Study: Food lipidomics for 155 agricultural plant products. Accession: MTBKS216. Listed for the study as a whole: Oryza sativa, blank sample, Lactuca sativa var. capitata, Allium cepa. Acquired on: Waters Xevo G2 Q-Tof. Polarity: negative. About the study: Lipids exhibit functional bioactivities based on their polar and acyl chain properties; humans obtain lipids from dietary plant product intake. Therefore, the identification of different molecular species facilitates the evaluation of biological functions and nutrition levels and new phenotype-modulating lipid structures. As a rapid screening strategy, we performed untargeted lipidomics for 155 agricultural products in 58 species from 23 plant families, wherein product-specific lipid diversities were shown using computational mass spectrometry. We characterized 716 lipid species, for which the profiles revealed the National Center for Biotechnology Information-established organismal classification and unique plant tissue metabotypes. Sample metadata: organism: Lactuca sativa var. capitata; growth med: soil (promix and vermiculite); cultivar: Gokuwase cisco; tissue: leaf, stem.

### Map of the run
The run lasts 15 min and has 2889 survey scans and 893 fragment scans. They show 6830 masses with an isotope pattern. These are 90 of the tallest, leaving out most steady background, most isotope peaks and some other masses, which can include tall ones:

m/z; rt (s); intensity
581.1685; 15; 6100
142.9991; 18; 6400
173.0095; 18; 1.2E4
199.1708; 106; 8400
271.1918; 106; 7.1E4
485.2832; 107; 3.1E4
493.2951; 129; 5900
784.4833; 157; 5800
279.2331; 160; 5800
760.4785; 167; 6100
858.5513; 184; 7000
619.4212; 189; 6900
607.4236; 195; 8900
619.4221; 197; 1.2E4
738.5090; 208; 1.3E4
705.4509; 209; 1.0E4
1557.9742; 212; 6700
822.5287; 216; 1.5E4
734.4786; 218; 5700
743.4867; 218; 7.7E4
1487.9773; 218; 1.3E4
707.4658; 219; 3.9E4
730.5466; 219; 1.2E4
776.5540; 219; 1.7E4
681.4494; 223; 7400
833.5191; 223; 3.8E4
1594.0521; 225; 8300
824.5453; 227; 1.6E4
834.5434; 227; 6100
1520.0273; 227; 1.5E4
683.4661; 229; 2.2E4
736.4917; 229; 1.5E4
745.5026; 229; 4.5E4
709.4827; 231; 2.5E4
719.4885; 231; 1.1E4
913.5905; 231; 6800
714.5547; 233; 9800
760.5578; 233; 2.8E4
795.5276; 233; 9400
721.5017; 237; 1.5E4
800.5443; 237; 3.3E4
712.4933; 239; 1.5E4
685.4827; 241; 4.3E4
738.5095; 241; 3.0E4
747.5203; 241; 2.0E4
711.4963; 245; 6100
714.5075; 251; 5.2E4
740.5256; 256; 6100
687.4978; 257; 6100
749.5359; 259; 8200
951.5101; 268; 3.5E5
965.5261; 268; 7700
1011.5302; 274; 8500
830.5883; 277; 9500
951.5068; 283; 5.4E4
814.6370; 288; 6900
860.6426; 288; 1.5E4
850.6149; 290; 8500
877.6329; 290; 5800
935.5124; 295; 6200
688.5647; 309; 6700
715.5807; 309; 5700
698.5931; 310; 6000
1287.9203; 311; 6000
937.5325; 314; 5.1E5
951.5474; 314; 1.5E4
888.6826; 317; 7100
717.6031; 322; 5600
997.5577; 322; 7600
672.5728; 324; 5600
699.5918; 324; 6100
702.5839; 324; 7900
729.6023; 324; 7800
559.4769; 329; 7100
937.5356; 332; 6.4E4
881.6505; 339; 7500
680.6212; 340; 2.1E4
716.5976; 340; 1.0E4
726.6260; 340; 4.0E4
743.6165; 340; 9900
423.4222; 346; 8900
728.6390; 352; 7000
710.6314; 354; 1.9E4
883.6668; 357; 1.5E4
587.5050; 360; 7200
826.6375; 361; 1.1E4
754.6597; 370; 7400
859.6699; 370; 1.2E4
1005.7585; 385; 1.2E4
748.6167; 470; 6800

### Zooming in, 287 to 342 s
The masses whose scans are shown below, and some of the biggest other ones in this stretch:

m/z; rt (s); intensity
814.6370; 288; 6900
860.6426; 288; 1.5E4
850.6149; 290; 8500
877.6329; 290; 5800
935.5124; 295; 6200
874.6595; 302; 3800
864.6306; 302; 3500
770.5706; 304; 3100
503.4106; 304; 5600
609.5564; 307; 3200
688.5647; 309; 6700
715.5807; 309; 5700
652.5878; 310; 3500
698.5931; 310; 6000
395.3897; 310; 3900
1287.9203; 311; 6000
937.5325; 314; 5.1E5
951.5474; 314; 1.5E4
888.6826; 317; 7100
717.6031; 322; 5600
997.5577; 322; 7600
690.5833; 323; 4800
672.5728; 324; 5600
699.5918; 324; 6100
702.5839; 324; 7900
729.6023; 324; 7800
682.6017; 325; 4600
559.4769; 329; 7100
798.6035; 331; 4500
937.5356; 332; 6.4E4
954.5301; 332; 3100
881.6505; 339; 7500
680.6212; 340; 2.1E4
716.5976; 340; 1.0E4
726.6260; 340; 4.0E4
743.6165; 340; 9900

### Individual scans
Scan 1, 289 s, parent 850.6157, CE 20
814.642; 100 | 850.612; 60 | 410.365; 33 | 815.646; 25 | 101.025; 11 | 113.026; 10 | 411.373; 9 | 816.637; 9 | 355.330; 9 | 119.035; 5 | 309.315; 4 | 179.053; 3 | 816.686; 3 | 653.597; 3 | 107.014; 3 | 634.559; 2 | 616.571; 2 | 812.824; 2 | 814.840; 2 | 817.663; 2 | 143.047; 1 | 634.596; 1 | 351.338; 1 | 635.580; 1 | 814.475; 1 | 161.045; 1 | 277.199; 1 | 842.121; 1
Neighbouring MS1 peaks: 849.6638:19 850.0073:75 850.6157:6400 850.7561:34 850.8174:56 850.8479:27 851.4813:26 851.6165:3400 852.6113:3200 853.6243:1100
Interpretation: Lipid HexCer 40:1;O4 (C46H89NO10, [M+Cl]-); chains and positions are not fixed.
Peaks:
- 850.612 = precursor
- 814.642 = C46H88NO10- loss of HCl
- 411.373 = C27H52Cl-
- 410.365 = C25H48NO3-
- 309.315 = C21H41O-
- 119.035 = C4H7O4-
- 101.025 = C4H5O3-

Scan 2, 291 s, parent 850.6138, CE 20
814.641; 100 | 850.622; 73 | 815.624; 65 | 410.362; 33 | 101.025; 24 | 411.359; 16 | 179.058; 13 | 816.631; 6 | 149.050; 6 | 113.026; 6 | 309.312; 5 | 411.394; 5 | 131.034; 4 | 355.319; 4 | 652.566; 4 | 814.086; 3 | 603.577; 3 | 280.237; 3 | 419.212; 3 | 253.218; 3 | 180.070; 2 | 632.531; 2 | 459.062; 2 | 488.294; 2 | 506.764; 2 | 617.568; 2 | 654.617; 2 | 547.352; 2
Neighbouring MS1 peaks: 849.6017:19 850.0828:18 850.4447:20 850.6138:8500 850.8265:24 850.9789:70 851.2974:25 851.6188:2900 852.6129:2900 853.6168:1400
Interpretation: Lipid HexCer 40:1;O4 (C46H89NO10, [M+Cl]-); chains and positions are not fixed. This scan alone may not settle the call.
Peaks:
- 850.622 = precursor
- 814.641 = C46H88NO10- loss of HCl
- 410.362 = C25H48NO3-
- 179.058 = C9H9NO3-•
- 131.034 = C5H7O4-
- 101.025 = C4H5O3-

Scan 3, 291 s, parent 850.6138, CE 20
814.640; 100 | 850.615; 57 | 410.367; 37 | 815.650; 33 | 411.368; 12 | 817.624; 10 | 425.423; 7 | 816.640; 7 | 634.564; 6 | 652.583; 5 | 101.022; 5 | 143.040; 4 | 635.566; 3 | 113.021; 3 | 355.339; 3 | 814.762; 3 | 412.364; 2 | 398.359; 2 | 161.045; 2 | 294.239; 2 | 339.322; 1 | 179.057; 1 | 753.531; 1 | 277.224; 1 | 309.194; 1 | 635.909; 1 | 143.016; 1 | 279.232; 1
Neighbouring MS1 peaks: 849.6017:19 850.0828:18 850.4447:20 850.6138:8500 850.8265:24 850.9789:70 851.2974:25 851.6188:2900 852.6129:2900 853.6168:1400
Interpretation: Lipid HexCer 40:1;O4 (C46H89NO10, [M+Cl]-); chains and positions are not fixed.
Peaks:
- 850.615 = precursor
- 814.640 = C46H88NO10- loss of HCl
- 652.583 = C41H79ClNO2-
- 634.564 = C36H76NO7-

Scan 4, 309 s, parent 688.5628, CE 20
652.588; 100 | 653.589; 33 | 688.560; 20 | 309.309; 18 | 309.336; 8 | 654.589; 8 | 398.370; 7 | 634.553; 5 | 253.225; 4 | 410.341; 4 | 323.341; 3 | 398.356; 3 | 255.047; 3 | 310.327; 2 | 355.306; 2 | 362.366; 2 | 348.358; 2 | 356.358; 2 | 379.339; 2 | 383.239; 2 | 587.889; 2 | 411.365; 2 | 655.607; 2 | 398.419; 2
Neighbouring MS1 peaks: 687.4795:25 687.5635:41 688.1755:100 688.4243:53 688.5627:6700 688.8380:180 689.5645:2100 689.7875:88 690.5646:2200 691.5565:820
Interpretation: Tentatively the lipid Cer 40:1;O4 (C40H79NO5, [M+Cl]-). Another ion of the same compound would help confirm this.
Peaks:
- 688.560 = precursor
- 652.588 = C40H78NO5- loss of HCl
- 634.553 = C37H77ClNO4- loss of C3H2O

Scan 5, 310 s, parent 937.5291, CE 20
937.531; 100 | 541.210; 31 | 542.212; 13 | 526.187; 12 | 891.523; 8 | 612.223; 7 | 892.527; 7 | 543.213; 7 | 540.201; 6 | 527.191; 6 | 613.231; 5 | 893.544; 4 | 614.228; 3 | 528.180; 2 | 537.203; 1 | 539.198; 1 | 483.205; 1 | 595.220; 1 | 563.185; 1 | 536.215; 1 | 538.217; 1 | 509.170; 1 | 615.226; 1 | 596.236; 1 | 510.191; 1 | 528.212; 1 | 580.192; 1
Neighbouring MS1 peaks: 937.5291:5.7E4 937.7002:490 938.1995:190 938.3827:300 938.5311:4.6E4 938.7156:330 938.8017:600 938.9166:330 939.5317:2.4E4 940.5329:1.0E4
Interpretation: Mass differences fit CO2 to 893.544, CH2O2 to 891.523.

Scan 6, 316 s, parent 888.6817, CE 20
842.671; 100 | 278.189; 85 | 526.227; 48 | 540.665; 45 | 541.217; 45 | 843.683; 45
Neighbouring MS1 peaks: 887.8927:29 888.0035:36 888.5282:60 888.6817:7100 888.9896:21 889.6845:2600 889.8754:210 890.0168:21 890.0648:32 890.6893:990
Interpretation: Tentative composition C49H94NO12-. Likely class: Sphingolipids.
Peaks:
- 842.671 = C48H92NO10- loss of CH2O2

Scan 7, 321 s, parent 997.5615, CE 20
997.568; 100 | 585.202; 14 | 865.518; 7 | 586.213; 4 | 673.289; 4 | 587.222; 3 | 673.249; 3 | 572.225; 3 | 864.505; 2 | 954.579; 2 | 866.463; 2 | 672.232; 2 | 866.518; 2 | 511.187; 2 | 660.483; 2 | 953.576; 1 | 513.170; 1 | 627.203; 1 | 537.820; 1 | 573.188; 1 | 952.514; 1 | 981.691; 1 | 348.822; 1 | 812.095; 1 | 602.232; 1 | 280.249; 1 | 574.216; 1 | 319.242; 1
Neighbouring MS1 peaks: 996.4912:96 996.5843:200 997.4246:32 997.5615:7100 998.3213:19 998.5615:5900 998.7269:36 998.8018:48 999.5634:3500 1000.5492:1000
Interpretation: Mass differences fit CO2 to 953.576, C5H8O4 to 865.518.

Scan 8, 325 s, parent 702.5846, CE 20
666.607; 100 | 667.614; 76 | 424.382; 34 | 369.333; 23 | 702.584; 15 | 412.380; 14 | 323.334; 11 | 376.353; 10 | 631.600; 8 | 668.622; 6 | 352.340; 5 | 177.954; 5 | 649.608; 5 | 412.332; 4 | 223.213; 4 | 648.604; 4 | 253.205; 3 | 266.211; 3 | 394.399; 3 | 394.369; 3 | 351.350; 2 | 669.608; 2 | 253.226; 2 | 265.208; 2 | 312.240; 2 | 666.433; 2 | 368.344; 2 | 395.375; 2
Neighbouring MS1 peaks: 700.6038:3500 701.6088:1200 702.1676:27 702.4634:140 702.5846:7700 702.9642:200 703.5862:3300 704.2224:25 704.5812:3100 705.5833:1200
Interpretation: Tentatively the lipid Cer 41:1;O4 (C41H81NO5, [M+Cl]-). Another ion of the same compound would help confirm this.
Peaks:
- 702.584 = precursor
- 666.607 = C41H80NO5- loss of HCl
- 424.382 = C26H50NO3-
- 412.380 = C25H50NO3-
- 323.334 = C22H43O-

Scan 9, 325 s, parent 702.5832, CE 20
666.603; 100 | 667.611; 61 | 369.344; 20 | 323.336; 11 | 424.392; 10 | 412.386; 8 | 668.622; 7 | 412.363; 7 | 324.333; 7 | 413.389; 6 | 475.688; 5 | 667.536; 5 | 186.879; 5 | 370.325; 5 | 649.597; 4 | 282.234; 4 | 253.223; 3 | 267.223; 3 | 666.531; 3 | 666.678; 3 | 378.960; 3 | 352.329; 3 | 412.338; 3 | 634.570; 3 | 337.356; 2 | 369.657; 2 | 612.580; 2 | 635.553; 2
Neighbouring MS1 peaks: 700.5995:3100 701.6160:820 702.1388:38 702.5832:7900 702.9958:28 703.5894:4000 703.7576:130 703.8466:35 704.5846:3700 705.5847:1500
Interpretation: Tentatively the lipid Cer 41:1;O4 (C41H81NO5, [M+Cl]-). Another ion of the same compound would help confirm this.
Peaks:
- 666.603 = C41H80NO5- loss of HCl
- 413.389 = C27H54Cl-
- 370.325 = C23H45ClN-

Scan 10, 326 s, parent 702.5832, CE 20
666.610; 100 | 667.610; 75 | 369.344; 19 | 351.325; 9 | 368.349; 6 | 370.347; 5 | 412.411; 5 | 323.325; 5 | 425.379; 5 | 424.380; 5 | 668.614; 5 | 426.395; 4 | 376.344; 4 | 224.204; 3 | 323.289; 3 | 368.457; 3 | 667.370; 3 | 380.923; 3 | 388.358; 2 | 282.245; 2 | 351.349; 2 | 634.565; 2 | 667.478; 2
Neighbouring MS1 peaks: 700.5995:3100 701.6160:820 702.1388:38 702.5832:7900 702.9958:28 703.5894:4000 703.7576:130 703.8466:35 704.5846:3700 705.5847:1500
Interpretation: Tentative composition C41H81ClNO5-. Another ion of the same compound would help confirm this.

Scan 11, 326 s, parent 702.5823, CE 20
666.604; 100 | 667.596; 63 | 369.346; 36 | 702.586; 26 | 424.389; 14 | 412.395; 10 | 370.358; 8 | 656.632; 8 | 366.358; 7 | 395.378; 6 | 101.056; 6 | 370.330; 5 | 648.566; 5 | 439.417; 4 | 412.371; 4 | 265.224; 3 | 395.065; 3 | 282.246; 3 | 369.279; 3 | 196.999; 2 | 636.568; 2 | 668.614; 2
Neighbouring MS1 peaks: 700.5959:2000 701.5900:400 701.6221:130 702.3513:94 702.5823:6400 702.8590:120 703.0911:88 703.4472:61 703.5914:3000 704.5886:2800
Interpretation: Tentatively the lipid Cer 41:1;O4 (C41H81NO5, [M+Cl]-). Another ion of the same compound would help confirm this.
Peaks:
- 702.586 = precursor
- 666.604 = C41H80NO5- loss of HCl
- 648.566 = C38H79ClNO4- loss of C3H2O
- 439.417 = C28H55O3-
- 370.330 = C22H44NO3-

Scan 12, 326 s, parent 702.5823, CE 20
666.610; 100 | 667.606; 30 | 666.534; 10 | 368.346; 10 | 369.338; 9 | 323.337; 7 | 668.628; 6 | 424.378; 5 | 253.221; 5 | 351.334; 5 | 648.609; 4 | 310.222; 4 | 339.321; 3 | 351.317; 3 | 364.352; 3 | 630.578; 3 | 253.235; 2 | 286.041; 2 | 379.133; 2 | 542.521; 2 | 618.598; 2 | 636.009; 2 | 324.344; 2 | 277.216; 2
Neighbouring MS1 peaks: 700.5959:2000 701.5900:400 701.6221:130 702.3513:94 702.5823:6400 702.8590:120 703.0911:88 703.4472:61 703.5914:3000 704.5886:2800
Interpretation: The ion is C41H81ClNO5-. Another ion of the same compound would help confirm this.

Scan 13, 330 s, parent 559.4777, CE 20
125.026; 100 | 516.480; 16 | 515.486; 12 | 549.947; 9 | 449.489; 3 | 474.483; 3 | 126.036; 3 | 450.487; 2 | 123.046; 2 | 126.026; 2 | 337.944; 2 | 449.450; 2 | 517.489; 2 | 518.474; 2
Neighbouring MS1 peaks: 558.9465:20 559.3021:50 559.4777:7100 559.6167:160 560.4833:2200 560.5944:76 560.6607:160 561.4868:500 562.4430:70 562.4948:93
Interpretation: The ion is C36H63O4-. This scan alone may not settle the call.

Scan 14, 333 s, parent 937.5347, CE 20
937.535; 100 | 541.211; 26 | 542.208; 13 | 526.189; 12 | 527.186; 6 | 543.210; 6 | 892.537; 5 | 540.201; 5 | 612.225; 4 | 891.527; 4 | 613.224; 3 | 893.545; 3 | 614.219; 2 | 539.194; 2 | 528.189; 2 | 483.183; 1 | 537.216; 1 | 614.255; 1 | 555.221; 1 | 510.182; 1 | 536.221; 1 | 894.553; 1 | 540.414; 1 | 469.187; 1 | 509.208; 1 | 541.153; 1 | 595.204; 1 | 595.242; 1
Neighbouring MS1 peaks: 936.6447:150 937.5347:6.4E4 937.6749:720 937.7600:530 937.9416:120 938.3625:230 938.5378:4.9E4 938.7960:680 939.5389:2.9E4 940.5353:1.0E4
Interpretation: Mass differences fit CO2 to 893.545, CH2O2 to 891.527.

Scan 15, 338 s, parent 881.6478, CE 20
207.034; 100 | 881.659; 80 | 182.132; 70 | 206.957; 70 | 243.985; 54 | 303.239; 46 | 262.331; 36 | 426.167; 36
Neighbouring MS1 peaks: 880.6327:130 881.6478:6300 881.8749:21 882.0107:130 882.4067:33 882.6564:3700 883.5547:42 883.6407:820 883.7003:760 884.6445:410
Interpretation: Tentative composition C54H89O9-. This scan alone may not settle the call.

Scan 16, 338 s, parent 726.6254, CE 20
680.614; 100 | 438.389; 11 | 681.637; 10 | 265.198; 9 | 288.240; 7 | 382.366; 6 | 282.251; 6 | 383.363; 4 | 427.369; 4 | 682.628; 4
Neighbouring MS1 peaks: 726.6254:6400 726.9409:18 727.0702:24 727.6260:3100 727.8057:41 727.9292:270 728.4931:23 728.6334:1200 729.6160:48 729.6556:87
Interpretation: The ion is C43H84NO7-. This scan alone may not settle the call.

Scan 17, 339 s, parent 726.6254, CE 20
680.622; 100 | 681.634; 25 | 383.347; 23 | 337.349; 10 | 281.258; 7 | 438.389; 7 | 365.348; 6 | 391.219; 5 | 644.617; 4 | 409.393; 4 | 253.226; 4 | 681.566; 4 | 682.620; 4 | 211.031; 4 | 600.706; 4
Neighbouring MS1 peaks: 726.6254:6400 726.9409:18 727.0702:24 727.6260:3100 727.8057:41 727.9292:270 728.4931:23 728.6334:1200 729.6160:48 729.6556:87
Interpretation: The ion is C43H84NO7-. Likely class: Sphingolipids. This scan alone may not settle the call.
Peaks:
- 680.622 = C42H82NO5- loss of CH2O2
- 644.617 = C39H82NO5- loss of C4H2O2
- 337.349 = C23H45O-

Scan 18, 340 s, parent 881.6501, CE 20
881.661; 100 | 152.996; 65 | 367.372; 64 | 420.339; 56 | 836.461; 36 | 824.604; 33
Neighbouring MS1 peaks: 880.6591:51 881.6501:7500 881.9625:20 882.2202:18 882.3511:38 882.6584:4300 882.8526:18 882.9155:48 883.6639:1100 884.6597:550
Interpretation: Tentative composition C54H89O9-. This scan alone may not settle the call.

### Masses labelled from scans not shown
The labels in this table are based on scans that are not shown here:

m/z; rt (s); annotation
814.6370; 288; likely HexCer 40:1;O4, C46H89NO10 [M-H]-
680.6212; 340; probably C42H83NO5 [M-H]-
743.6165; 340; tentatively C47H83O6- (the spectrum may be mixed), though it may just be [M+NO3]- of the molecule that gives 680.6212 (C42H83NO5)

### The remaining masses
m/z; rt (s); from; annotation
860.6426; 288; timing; probably [M+HCOO]- of the molecule that gives 814.6370 (likely HexCer 40:1;O4)
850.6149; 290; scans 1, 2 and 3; HexCer 40:1;O4, C46H89NO10 [M+Cl]-
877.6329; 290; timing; probably [M+NO3]- of the molecule that gives 850.6149 (HexCer 40:1;O4)
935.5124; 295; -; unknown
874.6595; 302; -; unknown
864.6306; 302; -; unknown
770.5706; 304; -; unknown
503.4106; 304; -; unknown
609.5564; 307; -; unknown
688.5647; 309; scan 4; tentatively Cer 40:1;O4, C40H79NO5 [M+Cl]-
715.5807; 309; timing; probably [M+NO3]- of the molecule that gives 688.5647 (tentatively Cer 40:1;O4)
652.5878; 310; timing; probably [M-H]- of the molecule that gives 688.5647 (tentatively Cer 40:1;O4)
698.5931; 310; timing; probably [M+HCOO]- of the molecule that gives 688.5647 (tentatively Cer 40:1;O4)
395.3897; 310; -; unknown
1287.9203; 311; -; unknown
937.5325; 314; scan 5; unknown
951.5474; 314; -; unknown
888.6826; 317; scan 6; tentatively C49H94NO12-
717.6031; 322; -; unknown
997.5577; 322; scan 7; unknown
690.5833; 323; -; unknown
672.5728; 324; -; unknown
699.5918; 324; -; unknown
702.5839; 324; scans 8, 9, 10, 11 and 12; tentatively Cer 41:1;O4, C41H81NO5 [M+Cl]-
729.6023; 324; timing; probably [M+NO3]- of the molecule that gives 702.5839 (tentatively Cer 41:1;O4)
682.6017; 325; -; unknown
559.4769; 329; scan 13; probably C36H63O4-
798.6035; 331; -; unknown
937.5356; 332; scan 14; unknown
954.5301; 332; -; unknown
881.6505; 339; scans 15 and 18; tentatively C54H89O9-
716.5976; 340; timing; probably [M+Cl]- of the molecule that gives 680.6212 (C42H83NO5)
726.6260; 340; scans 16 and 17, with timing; probably [M+HCOO]- of the molecule that gives 680.6212 (C42H83NO5)

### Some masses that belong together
- At 288 s, 2 masses probably come from one molecule, likely HexCer 40:1;O4 (C46H89NO10): 814.6370 [M-H]- and 860.6426 [M+HCOO]-.
- At 290 s, 2 masses probably come from one molecule, HexCer 40:1;O4 (C46H89NO10): 850.6149 [M+Cl]- and 877.6329 [M+NO3]-.
- At 309 s, 4 masses probably come from one molecule, tentatively Cer 40:1;O4 (C40H79NO5): 688.5647 [M+Cl]-, 652.5878 [M-H]-, 698.5931 [M+HCOO]- and 715.5807 [M+NO3]-.
- At 324 s, 2 masses probably come from one molecule, tentatively Cer 41:1;O4 (C41H81NO5): 702.5839 [M+Cl]- and 729.6023 [M+NO3]-.
- At 340 s, 3 masses probably come from one molecule, C42H83NO5: 680.6212 [M-H]-, 726.6260 [M+HCOO]- and 716.5976 [M+Cl]-.